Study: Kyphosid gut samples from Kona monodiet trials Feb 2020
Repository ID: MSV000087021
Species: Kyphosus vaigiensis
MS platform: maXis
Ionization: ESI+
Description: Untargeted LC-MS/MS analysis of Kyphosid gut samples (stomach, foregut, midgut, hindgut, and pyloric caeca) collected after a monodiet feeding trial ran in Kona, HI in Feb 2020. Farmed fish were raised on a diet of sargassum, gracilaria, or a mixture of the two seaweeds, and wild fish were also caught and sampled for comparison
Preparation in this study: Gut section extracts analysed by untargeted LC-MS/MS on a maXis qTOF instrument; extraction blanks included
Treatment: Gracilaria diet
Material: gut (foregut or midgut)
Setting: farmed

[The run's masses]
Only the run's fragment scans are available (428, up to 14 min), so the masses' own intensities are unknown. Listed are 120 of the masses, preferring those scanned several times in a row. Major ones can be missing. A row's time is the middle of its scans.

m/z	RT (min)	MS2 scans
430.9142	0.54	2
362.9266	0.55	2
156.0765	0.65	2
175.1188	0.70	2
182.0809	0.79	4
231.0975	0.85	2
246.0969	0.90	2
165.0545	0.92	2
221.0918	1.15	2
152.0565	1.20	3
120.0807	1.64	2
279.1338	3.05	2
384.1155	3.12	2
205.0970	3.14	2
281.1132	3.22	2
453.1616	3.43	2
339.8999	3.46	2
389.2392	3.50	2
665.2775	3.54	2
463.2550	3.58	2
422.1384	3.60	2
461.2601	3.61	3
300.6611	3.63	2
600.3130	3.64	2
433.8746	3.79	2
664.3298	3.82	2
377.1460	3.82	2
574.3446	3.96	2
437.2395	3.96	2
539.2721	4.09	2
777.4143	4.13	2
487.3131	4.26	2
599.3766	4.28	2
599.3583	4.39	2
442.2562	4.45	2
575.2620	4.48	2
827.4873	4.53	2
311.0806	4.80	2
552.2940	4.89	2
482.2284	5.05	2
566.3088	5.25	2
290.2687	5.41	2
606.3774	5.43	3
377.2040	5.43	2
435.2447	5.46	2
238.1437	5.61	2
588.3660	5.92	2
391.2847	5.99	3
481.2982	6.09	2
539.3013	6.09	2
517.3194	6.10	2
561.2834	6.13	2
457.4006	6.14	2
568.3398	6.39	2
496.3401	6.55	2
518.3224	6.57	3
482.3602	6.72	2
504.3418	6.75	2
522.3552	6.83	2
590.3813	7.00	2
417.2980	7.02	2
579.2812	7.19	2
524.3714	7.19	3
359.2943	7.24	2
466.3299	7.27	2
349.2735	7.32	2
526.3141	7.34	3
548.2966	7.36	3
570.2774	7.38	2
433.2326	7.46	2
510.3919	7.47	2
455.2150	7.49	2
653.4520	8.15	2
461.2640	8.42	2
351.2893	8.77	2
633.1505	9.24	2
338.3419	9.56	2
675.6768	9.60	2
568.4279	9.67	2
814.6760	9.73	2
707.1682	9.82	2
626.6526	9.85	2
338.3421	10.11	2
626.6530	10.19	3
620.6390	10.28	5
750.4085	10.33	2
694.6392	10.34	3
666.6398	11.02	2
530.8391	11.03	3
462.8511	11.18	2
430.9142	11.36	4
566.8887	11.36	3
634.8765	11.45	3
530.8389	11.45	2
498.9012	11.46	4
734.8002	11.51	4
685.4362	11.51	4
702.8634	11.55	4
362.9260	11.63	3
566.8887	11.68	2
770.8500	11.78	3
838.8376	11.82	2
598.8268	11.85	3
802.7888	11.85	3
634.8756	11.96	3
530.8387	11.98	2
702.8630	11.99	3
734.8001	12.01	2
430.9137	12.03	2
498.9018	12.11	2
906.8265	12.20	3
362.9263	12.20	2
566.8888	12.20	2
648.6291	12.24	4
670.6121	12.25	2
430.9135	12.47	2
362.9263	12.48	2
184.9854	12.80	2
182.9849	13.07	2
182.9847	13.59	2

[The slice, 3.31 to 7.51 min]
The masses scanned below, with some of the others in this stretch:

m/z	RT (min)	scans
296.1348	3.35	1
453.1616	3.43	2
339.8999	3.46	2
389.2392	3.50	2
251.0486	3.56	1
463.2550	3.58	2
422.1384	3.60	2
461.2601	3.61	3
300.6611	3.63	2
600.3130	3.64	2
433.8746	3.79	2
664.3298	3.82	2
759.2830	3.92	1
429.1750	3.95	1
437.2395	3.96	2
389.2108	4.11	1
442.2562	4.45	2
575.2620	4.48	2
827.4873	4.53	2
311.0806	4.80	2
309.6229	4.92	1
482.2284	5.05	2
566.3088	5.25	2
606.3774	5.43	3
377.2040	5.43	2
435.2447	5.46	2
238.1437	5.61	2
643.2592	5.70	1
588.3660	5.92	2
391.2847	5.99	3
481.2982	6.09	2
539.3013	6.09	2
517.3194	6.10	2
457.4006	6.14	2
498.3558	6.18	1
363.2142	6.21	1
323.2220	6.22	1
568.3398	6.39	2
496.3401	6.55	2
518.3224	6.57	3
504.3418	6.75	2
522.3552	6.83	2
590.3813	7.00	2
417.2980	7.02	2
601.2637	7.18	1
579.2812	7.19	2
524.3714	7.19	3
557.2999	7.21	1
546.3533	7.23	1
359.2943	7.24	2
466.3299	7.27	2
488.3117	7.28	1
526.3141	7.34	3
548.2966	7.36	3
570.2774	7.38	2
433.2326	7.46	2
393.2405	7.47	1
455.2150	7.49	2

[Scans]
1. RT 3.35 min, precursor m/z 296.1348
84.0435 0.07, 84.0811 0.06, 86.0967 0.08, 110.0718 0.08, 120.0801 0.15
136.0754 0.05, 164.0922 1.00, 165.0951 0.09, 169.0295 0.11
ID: Tentatively N6,N6-Dimethyladenosine, CN(C)c1ncnc2c1ncn2C1OC(CO)C(O)C1O (C12H17N5O4, [M+H]+). (p = 0.55).
Fragment ions: 84.0435 C4H6NO+; 84.0811 C5H10N+; 86.0967 C5H12N+; 110.0718 C5H8N3+; 120.0801 C8H10N+; 136.0754 C8H10NO+
Ranked candidates for C12H17N5O4 [M+H]+: N6,N6-Dimethyladenosine, CN(C)c1ncnc2c1ncn2C1OC(CO)C(O)C1O: 0.55; other: 0.45

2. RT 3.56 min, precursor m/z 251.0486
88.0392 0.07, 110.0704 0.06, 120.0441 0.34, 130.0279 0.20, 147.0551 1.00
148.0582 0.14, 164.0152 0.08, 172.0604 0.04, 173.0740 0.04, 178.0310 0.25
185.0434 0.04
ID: C11H11N2O3S+; most likely C11H10N2O3S as [M+H]+. No structure assigned. (p = 0.90).
Fragment ions: 88.0392 C3H6NO2+; 120.0441 C7H6NO+; 147.0551 C8H7N2O+
Ranked candidates for C11H10N2O3S [M+H]+: O=C(O)C1CSC2(N1)C(=O)Nc1ccccc12: 0.19; O=C(O)C1CSC2Nc3ccccc3C(=O)N21 (in silico): 0.08; other: 0.73

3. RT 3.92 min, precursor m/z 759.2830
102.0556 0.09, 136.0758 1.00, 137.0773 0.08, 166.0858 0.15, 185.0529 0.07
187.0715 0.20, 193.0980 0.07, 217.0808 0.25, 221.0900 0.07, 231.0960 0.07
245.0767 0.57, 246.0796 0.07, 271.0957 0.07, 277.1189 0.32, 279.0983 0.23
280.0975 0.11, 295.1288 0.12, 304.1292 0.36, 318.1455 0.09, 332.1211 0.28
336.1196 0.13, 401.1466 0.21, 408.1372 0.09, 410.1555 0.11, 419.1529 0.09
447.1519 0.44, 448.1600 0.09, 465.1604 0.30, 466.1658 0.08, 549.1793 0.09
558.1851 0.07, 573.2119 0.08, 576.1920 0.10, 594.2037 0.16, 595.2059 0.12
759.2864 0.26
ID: Best ion formula, uncertain: C34H43N6O14+. (p = 0.54).
Fragment ions: 102.0556 C4H8NO2+; 136.0758 C8H10NO+; 166.0858 C9H12NO2+; 187.0715 C7H11N2O4+; 193.0980 C10H13N2O2+; 217.0808 C6H11N5O4+•; 245.0767 C9H13N2O6+; 271.0957 C16H15O4+; 280.0975 C17H14NO3+; 295.1288 C14H19N2O5+; 304.1292 C15H18N3O4+; 318.1455 C16H20N3O4+; 332.1211 C13H20N2O8+•; 336.1196 C15H18N3O6+; 410.1555 C18H24N3O8+; 419.1529 C14H23N6O9+; 549.1793 C19H29N6O13+; 576.1920 C25H30N5O11+; 594.2037 C25H32N5O12+; 759.2864 precursor

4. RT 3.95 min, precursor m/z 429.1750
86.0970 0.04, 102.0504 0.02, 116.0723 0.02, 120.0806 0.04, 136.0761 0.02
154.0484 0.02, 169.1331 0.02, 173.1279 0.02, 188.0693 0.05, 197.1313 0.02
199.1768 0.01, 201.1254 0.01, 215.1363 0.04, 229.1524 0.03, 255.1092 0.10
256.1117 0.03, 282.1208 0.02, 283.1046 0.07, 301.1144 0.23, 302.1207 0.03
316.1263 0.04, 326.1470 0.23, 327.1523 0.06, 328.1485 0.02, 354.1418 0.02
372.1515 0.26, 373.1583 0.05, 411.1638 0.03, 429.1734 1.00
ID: C19H26N4NaO6+; most likely C19H26N4O6 as [M+Na]+. No structure assigned. (p = 0.97).
Fragment ions: 86.0970 C5H12N+; 120.0806 C8H10N+; 136.0761 C8H10NO+; 169.1331 C9H17N2O+; 173.1279 C8H17N2O2+; 188.0693 C9H8N4O+•; 201.1254 C12H18NaO+; 215.1363 C8H20N2NaO3+; 255.1092 C10H15N4O4+; 282.1208 C14H17N3NaO2+; 301.1144 C11H17N4O6+; 316.1263 C14H19N3NaO4+; 326.1470 C16H21N3NaO3+; 354.1418 C17H21N3NaO4+ loss of C2H5NO2; 411.1638 C19H24N4NaO5+ loss of H2O; 429.1734 precursor
Ranked candidates for C19H26N4O6 [M+Na]+: CC(=O)NC(C)C(=O)NC(Cc1ccccc1)C(=O)NC(C)C(=O)NCC(=O)O (in silico): 0.16; other: 0.84

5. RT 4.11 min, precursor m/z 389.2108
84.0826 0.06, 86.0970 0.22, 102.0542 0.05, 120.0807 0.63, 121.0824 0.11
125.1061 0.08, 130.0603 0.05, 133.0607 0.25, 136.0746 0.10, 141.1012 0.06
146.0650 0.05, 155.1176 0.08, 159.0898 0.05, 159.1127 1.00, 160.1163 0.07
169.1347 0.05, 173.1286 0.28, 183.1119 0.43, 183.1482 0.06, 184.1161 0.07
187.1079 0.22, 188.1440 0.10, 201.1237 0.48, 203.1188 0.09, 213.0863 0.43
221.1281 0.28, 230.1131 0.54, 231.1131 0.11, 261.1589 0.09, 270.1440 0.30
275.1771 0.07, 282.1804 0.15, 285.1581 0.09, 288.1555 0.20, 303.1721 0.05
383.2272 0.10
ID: Fragments with one fitting formula: 173.1286 C8H17N2O2+, 159.1127 C7H15N2O2+, 155.1176 C8H15N2O+, 120.0807 C8H10N+.

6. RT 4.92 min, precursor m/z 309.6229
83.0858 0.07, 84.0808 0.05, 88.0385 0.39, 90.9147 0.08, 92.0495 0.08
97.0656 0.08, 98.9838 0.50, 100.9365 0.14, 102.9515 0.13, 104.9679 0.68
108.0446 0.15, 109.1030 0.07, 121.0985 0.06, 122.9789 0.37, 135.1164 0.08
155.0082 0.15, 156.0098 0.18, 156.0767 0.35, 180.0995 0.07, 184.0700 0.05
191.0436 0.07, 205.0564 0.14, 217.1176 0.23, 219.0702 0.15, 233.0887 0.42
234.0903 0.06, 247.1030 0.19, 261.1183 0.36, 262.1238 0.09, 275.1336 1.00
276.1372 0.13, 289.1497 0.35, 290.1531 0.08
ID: Fragments with one fitting formula: 108.0446 C6H6NO+, 92.0495 C6H6N+, 84.0808 C5H10N+, 83.0858 C6H11+.

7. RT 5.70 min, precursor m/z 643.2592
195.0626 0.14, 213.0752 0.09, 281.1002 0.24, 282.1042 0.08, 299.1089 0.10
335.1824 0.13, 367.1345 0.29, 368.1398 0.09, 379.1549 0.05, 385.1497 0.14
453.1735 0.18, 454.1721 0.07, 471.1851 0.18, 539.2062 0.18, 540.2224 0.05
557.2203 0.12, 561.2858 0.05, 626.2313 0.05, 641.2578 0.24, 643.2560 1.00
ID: Composition C28H44NaO15+; not identified further.

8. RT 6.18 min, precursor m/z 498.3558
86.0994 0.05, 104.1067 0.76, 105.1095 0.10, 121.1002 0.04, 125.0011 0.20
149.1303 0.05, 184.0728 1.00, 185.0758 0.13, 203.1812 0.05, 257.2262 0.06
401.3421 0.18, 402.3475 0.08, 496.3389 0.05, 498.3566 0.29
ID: Tentatively 1-O-(1-hydroxyhexadecyl)-glycero-3-phosphocholine, CCCCCCCCCCCCCCCC(O)OCC(O)COP(=O)([O-])OCC[N+](C)(C)C or a related isomer (C24H52NO7P, [M+H]+). (p = 0.52).
Fragment ions: 104.1067 C5H14NO+; 121.1002 C9H13+; 184.0728 C5H15NO4P+; 257.2262 C19H29+; 498.3566 precursor

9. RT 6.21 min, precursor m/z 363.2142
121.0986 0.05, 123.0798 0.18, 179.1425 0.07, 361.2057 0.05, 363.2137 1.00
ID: Best ion formula, uncertain: C19H32NaO5+. A better scan would help confirm this. (p = 0.80).
Fragment ions: 123.0798 C8H11O+; 179.1425 C12H19O+; 363.2137 precursor

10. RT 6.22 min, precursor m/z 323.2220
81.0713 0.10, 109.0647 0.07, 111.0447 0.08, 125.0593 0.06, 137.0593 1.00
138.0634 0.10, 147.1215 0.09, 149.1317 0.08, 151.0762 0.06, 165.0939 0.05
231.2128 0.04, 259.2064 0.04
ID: C19H31O4+; most likely C19H30O4 as [M+H]+. No structure assigned. (p = 0.86).
Fragment ions: 109.0647 C7H9O+; 111.0447 C6H7O2+; 125.0593 C7H9O2+; 137.0593 C8H9O2+; 149.1317 C11H17+; 151.0762 C9H11O2+; 259.2064 C18H27O+ loss of CH2O2 + H2O

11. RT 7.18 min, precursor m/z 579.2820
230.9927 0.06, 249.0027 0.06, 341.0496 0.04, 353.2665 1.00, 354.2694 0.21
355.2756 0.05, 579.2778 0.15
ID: Probably SQMG 16:0, C25H48O11S, as [M+Na]+. (p = 0.75).
Fragment ions: 353.2665 C19H38NaO4+; 579.2778 precursor

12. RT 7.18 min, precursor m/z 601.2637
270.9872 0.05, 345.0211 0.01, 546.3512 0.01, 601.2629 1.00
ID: Comes out with scan 11, and together they fit one molecule, C25H48O11S, as [M+Na]+ there and [M+2Na-H]+ here. From this scan alone: Best ion formula, uncertain: C30H42NaO11+. A better scan would help confirm this. (p = 0.81).
Fragment ions: 345.0211 C14H10NaO9+; 601.2629 precursor

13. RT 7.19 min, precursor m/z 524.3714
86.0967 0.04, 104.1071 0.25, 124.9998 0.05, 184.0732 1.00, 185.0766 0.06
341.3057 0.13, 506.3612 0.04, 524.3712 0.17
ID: [M+H]+ of LPC 18:0, C26H54NO7P (rule-based lipid annotation).
Fragment ions: 86.0967 C5H12N+; 104.1071 C5H14NO+; 124.9998 C2H6O4P+; 184.0732 C5H15NO4P+; 341.3057 C21H41O3+; 506.3612 C26H53NO6P+ loss of H2O; 524.3712 precursor

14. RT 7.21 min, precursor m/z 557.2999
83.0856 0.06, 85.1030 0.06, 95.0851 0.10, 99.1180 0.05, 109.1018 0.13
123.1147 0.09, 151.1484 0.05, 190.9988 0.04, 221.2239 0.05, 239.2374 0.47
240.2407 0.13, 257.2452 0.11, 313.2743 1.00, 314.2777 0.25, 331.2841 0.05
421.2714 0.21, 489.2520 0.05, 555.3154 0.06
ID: Elutes with scan 11, and together they fit one molecule, C25H48O11S, as [M+Na]+ there and [M+H]+ here. A weak lead: SQMG 16:0, C25H48O11S, [M+H]+. This ion alone may not settle the call. (p = 0.69).
Fragment ions: 83.0856 C6H11+; 95.0851 C7H11+; 109.1018 C8H13+; 151.1484 C11H19+; 239.2374 C16H31O+; 313.2743 C19H37O3+; 331.2841 C19H39O4+; 489.2520 C24H41O8S+

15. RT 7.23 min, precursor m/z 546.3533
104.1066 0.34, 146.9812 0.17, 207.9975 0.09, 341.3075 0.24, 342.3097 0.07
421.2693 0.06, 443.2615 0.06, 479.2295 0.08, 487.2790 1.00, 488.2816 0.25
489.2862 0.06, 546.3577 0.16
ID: Appears at about the same time as scan 13, and the two masses fit one molecule, C26H54NO7P, as [M+H]+ there and [M+Na]+ here. A weak lead: LPC 18:0, C26H54NO7P, [M+Na]+. (p = 0.54).
Fragment ions: 104.1066 C5H14NO+; 146.9812 C2H5NaO4P+; 207.9975 C3H8NNaO6P+; 341.3075 C24H39N+•; 421.2693 C19H43NaO6P+; 487.2790 C23H45NaO7P+ loss of C3H9N; 546.3577 precursor

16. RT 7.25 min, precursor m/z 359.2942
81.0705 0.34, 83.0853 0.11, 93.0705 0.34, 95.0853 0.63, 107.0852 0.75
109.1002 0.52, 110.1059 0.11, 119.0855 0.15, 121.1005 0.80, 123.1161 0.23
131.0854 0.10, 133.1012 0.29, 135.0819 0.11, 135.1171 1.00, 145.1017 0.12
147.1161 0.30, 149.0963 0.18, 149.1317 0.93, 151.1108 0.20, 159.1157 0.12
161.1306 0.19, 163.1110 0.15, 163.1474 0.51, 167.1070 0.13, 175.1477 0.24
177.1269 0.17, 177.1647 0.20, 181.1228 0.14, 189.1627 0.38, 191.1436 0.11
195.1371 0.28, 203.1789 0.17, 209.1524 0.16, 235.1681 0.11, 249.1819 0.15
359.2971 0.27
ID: Tentatively Lithocholic acid, CC(CCC(=O)O)C1CCC2C3CCC4CC(O)CCC4(C)C3CCC12C (C24H40O3, [M+H-H2O]+). (p = 0.60).
Fragment ions: 81.0705 C6H9+; 83.0853 C6H11+; 93.0705 C7H9+; 95.0853 C7H11+; 107.0852 C8H11+; 109.1002 C8H13+; 119.0855 C9H11+; 121.1005 C9H13+; 123.1161 C9H15+; 131.0854 C10H11+; 133.1012 C10H13+; 135.1171 C10H15+; 145.1017 C11H13+; 147.1161 C11H15+; 149.0963 C10H13O+; 149.1317 C11H17+; 151.1108 C10H15O+; 163.1110 C11H15O+; 163.1474 C12H19+; 167.1070 C10H15O2+; 175.1477 C13H19+; 177.1269 C12H17O+; 177.1647 C13H21+; 181.1228 C11H17O2+; 191.1436 C13H19O+; 195.1371 C12H19O2+; 203.1789 C15H23+; 359.2971 precursor
Ranked candidates for C24H40O3 [M+H-H2O]+: Lithocholic acid, CC(CCC(=O)O)C1CCC2C3CCC4CC(O)CCC4(C)C3CCC12C: 0.60; CC(CCC(=O)O)C1CCC2C3CCC4CCCC(O)C4(C)C3CCC12C: 0.04; 7alpha-Hydroxy-5beta-cholan-24-oic Acid, CC(CCC(=O)O)C1CCC2C3C(O)CC4CCCCC4(C)C3CCC12C: 0.03; other: 0.33

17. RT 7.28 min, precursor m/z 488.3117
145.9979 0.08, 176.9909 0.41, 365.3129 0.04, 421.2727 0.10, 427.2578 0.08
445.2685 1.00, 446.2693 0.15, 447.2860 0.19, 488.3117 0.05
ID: Probably LPE O-18:1, C23H48NO6P, as [M+Na]+. (p = 0.70).
Fragment ions: 145.9979 C2H6NNaO3P+; 427.2578 C21H41NaO5P+ loss of C2H7NO; 445.2685 C21H43NaO6P+ loss of C2H5N; 447.2860 C23H44O6P+; 488.3117 precursor

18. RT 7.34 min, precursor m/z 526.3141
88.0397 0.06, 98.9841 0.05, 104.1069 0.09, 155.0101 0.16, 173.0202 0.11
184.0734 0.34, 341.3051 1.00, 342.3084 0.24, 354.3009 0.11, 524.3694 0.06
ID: A weak lead: LPS 18:0, C24H48NO9P, [M+H]+. (p = 0.58).
Fragment ions: 88.0397 C3H6NO2+; 98.9841 H4O4P+; 104.1069 C5H14NO+; 155.0101 C3H8O5P+; 173.0202 C3H10O6P+; 184.0734 C5H15NO4P+; 341.3051 C21H41O3+; 354.3009 C21H40NO3+

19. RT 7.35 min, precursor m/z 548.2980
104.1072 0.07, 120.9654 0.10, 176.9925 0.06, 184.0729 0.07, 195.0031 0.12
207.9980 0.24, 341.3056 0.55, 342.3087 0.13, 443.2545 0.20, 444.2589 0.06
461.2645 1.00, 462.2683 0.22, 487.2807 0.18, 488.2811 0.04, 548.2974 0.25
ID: Elutes with scan 18, and the two masses fit one molecule, C24H48NO9P, as [M+H]+ there and [M+Na]+ here. A weak lead: LPS 18:0, C24H48NO9P, [M+Na]+. (p = 0.60).
Fragment ions: 104.1072 C5H14NO+; 176.9925 C3H7NaO5P+; 195.0031 C3H9NaO6P+; 207.9980 C3H8NNaO6P+; 341.3056 C21H41O3+; 461.2645 C21H43NaO7P+ loss of C3H5NO2; 487.2807 C23H45NaO7P+ loss of CH3NO2; 548.2974 precursor

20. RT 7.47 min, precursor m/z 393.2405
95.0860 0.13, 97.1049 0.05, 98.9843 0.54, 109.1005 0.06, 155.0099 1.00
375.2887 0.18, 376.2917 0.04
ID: Composition C19H38O6P+; not identified further. (p = 0.99). Likely class: Glycerophospholipids.
Fragment ions: 95.0860 C7H11+; 98.9843 H4O4P+; 109.1005 C8H13+; 155.0099 C3H8O5P+

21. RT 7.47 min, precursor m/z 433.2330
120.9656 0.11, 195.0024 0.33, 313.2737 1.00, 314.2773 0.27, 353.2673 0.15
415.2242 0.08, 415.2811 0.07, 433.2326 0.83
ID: Composition C19H39NaO7P+; not identified further.

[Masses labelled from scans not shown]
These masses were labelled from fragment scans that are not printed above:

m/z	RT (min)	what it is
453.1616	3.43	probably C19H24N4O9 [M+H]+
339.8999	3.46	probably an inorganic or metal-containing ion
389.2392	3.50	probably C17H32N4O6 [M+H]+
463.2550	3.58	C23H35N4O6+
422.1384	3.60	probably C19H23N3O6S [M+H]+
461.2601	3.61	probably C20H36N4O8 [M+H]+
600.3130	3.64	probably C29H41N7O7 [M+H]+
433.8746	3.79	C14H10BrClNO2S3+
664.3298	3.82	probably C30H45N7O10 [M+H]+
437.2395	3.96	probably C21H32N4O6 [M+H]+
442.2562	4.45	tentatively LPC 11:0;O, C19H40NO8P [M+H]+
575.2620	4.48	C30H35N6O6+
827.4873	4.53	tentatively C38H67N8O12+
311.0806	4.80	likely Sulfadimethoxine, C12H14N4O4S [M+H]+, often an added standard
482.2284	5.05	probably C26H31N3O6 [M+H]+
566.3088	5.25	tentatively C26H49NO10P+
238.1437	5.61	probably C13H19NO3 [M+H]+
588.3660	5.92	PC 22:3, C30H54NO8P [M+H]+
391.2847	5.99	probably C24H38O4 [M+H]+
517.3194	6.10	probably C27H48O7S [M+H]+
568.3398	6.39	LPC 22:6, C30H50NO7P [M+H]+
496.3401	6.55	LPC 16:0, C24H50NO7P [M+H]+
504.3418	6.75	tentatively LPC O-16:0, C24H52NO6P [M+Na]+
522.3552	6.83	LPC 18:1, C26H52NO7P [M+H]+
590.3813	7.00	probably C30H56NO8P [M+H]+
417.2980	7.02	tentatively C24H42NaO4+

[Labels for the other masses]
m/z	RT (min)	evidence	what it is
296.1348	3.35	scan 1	tentatively N6,N6-Dimethyladenosine, C12H17N5O4 [M+H]+
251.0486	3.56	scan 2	probably C11H10N2O3S [M+H]+
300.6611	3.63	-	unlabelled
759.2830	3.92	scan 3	tentatively C34H43N6O14+
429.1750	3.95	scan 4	probably C19H26N4O6 [M+Na]+
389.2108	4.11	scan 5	unlabelled
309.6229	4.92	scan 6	unlabelled
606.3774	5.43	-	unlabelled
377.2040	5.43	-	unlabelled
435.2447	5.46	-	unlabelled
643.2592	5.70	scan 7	probably C28H44NaO15+
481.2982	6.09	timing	probably [M+H-2H2O]+ of the molecule that gives 517.3194 (C27H48O7S)
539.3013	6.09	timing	probably [M+Na]+ of the molecule that gives 517.3194 (C27H48O7S)
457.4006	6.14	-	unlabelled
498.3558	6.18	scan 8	tentatively 1-O-(1-hydroxyhexadecyl)-glycero-3-phosphocholine or an isomer, C24H52NO7P [M+H]+
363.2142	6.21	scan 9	tentatively C19H32NaO5+
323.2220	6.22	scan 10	probably C19H30O4 [M+H]+
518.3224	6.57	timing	probably [M+Na]+ of the molecule that gives 496.3401 (LPC 16:0)
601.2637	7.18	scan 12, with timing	tentatively C30H42NaO11+, though it may just be [M+2Na-H]+ of the molecule that gives 579.2812 (likely SQMG 16:0)
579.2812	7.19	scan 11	likely SQMG 16:0, C25H48O11S [M+Na]+
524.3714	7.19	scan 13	LPC 18:0, C26H54NO7P [M+H]+
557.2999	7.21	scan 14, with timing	probably [M+H]+ of the molecule that gives 579.2812 (likely SQMG 16:0)
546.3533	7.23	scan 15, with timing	probably [M+Na]+ of the molecule that gives 524.3714 (LPC 18:0)
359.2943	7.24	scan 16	tentatively Lithocholic acid, C24H40O3 [M+H-H2O]+
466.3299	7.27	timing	probably [M+H]+ of the molecule that gives 488.3117 (likely LPE O-18:1)
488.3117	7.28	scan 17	likely LPE O-18:1, C23H48NO6P [M+Na]+
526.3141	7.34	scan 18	tentatively LPS 18:0, C24H48NO9P [M+H]+
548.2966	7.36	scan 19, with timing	probably [M+Na]+ of the molecule that gives 526.3141 (tentatively LPS 18:0)
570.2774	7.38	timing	probably [M+2Na-H]+ of the molecule that gives 526.3141 (tentatively LPS 18:0)
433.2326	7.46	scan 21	probably C19H39NaO7P+
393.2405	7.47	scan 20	C19H38O6P+
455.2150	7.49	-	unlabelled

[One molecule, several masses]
- At 6.10 min, 3 masses probably come from one molecule, C27H48O7S: 517.3194 [M+H]+, 539.3013 [M+Na]+ and 481.2982 [M+H-2H2O]+.
- At 6.55 min, 2 masses probably come from one molecule, LPC 16:0 (C24H50NO7P): 496.3401 [M+H]+ and 518.3224 [M+Na]+.
- At 7.19 min, 2 masses probably come from one molecule, likely SQMG 16:0 (C25H48O11S): 579.2812 [M+Na]+ and 557.2999 [M+H]+.
- At 7.19 min, 2 masses probably come from one molecule, LPC 18:0 (C26H54NO7P): 524.3714 [M+H]+ and 546.3533 [M+Na]+.
- At 7.28 min, 2 masses probably come from one molecule, likely LPE O-18:1 (C23H48NO6P): 488.3117 [M+Na]+ and 466.3299 [M+H]+.
- At 7.34 min, 3 masses probably come from one molecule, tentatively LPS 18:0 (C24H48NO9P): 526.3141 [M+H]+, 548.2966 [M+Na]+ and 570.2774 [M+2Na-H]+.